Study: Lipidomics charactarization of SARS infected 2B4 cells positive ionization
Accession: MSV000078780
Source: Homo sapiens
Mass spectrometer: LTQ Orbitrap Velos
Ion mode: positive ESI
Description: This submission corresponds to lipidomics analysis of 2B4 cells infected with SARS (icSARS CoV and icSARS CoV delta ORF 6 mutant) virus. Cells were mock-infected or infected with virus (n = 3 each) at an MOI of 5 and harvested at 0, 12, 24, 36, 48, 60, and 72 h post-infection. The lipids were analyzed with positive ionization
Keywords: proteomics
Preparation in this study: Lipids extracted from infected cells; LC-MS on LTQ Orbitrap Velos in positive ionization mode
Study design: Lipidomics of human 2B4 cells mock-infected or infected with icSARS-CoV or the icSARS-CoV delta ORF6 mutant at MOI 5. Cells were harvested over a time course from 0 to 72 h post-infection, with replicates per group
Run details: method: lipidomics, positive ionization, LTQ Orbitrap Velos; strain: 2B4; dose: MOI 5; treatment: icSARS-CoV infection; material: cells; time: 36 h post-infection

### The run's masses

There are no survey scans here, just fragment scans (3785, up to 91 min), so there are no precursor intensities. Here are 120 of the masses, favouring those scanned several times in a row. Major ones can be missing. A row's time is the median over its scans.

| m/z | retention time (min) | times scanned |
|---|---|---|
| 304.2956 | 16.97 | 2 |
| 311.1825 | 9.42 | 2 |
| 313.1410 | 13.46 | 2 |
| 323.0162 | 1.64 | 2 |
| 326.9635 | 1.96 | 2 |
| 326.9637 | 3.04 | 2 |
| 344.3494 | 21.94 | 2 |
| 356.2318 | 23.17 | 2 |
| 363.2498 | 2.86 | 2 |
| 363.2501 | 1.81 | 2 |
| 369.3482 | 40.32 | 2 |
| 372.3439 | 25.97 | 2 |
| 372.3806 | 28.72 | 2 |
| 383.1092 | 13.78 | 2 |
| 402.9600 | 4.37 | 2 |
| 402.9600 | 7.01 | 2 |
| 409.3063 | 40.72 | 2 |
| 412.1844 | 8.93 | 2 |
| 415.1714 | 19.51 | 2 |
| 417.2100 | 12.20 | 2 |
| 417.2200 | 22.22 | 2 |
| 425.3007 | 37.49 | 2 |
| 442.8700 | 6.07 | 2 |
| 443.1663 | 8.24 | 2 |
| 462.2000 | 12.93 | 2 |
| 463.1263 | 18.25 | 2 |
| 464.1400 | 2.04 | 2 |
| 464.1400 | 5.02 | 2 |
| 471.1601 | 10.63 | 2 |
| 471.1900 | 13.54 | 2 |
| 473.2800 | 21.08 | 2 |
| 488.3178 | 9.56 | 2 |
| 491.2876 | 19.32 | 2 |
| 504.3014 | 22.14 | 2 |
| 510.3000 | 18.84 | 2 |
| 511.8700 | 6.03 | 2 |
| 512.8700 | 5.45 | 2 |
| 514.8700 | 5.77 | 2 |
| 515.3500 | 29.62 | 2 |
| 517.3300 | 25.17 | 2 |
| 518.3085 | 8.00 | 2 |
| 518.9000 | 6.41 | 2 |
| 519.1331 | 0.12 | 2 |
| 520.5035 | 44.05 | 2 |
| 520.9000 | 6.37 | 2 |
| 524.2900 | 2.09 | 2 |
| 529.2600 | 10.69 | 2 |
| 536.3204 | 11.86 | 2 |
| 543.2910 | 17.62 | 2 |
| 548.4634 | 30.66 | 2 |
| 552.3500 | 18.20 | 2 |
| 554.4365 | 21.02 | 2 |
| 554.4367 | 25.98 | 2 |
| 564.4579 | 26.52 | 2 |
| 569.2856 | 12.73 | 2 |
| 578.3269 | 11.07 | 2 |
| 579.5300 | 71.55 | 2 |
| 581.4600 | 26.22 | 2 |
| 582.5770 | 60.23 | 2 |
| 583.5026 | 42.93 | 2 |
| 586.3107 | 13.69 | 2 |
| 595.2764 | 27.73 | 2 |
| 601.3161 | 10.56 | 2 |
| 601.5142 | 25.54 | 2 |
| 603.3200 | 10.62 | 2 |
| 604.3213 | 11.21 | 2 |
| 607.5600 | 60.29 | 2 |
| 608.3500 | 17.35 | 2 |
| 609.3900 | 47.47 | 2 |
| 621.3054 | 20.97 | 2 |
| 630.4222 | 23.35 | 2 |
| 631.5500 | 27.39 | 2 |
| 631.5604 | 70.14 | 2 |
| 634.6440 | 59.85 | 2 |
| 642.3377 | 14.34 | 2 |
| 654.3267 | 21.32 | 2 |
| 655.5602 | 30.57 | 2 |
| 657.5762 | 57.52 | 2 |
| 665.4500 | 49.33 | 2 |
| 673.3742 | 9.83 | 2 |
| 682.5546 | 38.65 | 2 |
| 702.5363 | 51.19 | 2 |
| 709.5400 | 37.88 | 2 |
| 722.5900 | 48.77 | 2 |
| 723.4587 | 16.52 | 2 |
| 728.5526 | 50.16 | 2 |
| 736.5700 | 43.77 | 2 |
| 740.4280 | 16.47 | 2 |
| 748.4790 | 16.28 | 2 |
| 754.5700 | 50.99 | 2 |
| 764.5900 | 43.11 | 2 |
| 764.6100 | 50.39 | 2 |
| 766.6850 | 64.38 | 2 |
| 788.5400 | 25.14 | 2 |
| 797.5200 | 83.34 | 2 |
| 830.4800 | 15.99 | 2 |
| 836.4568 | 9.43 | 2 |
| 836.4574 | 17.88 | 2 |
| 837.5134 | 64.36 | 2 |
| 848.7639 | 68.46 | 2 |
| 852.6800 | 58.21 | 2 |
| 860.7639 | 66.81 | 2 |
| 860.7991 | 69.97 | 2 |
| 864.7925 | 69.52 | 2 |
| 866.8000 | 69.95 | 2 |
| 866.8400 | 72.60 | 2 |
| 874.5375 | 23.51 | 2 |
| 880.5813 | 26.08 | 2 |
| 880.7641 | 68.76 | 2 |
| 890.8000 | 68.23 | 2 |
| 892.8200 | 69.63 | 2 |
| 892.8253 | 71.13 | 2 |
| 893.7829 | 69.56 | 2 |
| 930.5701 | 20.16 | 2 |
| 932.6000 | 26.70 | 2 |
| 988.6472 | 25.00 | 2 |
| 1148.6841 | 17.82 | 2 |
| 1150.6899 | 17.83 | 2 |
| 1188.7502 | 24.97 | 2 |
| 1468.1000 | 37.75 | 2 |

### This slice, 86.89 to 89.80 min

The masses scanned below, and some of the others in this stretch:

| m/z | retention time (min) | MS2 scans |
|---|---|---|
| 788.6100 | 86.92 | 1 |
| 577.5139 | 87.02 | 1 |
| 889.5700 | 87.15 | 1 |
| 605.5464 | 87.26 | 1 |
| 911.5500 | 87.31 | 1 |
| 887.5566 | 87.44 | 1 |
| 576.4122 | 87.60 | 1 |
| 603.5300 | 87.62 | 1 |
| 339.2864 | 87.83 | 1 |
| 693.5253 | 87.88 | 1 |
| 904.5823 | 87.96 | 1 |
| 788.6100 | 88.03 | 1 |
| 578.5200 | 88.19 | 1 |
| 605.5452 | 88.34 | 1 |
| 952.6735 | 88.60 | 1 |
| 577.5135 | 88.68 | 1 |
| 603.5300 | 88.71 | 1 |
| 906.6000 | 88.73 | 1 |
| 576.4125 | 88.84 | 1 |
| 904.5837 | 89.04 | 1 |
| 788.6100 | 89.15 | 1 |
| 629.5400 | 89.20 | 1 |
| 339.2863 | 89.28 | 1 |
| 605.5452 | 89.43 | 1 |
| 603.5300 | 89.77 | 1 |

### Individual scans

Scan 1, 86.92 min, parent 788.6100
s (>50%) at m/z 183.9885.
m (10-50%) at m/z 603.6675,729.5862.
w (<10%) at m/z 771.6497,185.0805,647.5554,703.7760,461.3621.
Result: Ion formula probably C44H87NO8P+.

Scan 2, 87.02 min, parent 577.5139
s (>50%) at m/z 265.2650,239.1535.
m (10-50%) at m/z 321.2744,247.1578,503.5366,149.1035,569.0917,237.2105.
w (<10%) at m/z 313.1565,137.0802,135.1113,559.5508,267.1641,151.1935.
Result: The ion is C37H69O4+. A better scan would help confirm this.

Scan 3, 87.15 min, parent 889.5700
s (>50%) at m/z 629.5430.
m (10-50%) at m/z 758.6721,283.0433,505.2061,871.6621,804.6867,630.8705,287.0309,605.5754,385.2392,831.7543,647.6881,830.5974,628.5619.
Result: Ion formula probably C47H86O13P+. Another ion of the same compound would help confirm this.

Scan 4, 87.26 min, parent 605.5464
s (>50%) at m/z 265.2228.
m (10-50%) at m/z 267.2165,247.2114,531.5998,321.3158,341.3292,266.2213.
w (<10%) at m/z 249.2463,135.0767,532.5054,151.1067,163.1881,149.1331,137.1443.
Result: Ion formula probably C39H73O4+. A better scan would help confirm this.

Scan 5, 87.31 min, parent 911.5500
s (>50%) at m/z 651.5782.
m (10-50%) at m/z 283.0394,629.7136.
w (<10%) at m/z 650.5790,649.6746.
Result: Tentatively the lipid PI 38:3 (C47H85O13P, [M+Na]+). A better scan would help confirm this.

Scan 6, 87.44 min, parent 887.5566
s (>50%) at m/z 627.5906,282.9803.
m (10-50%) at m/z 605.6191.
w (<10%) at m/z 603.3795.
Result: Ion formula probably C47H84O13P+. A better scan would help confirm this.

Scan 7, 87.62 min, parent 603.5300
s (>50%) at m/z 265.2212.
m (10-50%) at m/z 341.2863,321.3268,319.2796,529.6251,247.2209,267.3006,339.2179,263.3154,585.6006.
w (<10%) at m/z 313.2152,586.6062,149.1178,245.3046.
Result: Ion formula probably C39H71O4+. A better scan would help confirm this. Much of the strong signal is not assigned to this ion.

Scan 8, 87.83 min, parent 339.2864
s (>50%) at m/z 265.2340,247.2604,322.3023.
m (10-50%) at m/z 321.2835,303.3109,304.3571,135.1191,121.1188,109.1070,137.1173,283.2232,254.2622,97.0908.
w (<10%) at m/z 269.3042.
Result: The ion is C21H39O3+. A better scan would help confirm this. Much of the strong signal is not assigned to this ion.

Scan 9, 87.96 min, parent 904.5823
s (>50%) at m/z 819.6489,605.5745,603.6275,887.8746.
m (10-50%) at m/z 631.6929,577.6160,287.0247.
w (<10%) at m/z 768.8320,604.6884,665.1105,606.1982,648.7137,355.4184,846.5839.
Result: Ion formula probably C47H87NO13P+.

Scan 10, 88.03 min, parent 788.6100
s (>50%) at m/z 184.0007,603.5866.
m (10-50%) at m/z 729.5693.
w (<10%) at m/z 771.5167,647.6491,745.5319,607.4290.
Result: Ion formula probably C44H87NO8P+.

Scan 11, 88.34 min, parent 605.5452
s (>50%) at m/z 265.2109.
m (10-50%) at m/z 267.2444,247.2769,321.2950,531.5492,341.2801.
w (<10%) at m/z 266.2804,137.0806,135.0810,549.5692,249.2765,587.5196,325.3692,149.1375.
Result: The ion is C39H73O4+. A better scan would help confirm this.

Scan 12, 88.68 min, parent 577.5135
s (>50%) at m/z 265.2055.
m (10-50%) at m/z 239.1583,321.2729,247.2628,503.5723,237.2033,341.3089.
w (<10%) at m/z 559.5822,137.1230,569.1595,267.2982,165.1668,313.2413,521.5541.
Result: The ion is C37H69O4+. A better scan would help confirm this.

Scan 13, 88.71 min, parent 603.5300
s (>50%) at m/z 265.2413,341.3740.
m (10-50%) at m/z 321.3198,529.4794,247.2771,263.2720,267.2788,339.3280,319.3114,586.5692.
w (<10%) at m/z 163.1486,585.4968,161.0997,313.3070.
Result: Ion formula probably C39H71O4+. A better scan would help confirm this.

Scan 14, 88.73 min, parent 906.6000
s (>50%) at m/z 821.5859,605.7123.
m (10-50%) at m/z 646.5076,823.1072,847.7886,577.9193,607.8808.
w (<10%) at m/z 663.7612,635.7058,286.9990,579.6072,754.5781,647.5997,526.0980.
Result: Ion formula probably C47H89NO13P+. Another ion of the same compound would help confirm this.

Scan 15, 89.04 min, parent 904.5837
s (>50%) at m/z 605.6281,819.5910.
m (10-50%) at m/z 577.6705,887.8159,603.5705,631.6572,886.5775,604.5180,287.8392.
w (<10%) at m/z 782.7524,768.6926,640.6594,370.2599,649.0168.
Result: Ion formula probably C47H87NO13P+. A better scan would help confirm this.

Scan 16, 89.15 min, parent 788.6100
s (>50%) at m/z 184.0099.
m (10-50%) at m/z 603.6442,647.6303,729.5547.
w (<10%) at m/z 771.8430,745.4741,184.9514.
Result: Ion formula probably C44H87NO8P+.

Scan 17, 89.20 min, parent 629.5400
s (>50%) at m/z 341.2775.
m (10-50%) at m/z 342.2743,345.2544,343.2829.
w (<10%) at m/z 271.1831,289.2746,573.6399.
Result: Candidate ion formulas, none certain: C36H73N2O6+, score 0.23.

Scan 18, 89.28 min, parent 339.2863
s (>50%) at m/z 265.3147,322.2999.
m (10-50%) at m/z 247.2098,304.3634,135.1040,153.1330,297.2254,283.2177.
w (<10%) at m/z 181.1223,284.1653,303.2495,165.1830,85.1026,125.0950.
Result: Ion formula probably C21H39O3+. A better scan would help confirm this. Much of the strong signal is not assigned to this ion.

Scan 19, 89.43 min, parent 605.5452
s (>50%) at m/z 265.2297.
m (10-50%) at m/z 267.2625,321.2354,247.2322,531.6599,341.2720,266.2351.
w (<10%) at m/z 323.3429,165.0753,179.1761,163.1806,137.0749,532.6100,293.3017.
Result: Ion formula probably C39H73O4+. A better scan would help confirm this.

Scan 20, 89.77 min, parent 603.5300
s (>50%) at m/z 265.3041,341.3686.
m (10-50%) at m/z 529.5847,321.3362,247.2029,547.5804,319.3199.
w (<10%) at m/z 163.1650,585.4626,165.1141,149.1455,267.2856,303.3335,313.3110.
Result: Ion formula probably C39H71O4+. A better scan would help confirm this. Much of the strong signal is not assigned to this ion.

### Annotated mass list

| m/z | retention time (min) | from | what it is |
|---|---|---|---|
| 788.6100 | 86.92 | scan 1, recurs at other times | tentatively C44H87NO8P+ (perhaps background, or a peak's tail) |
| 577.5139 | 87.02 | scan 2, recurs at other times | probably C37H69O4+ (perhaps background, or a peak's tail) |
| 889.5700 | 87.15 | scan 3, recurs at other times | tentatively C47H86O13P+ (perhaps background, or a peak's tail) |
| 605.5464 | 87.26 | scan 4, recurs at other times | tentatively C39H73O4+ (perhaps background, or a peak's tail) |
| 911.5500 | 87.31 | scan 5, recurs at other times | tentatively PI 38:3, C47H85O13P [M+Na]+ (perhaps background, or a peak's tail) |
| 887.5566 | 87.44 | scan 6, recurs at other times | tentatively C47H84O13P+ (perhaps background, or a peak's tail) |
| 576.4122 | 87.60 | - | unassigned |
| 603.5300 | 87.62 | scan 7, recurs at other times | tentatively C39H71O4+ (the spectrum may be mixed) (perhaps background, or a peak's tail) |
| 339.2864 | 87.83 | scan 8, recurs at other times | probably C21H39O3+ (the spectrum may be mixed) (perhaps background, or a peak's tail) |
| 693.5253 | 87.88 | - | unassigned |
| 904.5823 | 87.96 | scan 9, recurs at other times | tentatively C47H87NO13P+ (perhaps background, or a peak's tail) |
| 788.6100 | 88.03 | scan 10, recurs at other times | tentatively C44H87NO8P+ (perhaps background, or a peak's tail) |
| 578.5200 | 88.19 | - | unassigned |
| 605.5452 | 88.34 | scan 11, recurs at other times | probably C39H73O4+ (perhaps background, or a peak's tail) |
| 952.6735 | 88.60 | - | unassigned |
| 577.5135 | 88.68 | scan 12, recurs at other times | probably C37H69O4+ (perhaps background, or a peak's tail) |
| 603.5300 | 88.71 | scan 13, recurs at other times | tentatively C39H71O4+ (perhaps background, or a peak's tail) |
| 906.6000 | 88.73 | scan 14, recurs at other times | tentatively C47H89NO13P+ (perhaps background, or a peak's tail) |
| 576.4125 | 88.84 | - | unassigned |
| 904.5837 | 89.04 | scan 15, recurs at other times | tentatively C47H87NO13P+ (perhaps background, or a peak's tail) |
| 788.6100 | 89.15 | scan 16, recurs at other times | tentatively C44H87NO8P+ (perhaps background, or a peak's tail) |
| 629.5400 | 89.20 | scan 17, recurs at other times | unassigned (perhaps background, or a peak's tail) |
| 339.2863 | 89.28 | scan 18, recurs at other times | tentatively C21H39O3+ (the spectrum may be mixed) (perhaps background, or a peak's tail) |
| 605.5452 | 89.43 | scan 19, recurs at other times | tentatively C39H73O4+ (perhaps background, or a peak's tail) |
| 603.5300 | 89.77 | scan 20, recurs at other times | tentatively C39H71O4+ (the spectrum may be mixed) (perhaps background, or a peak's tail) |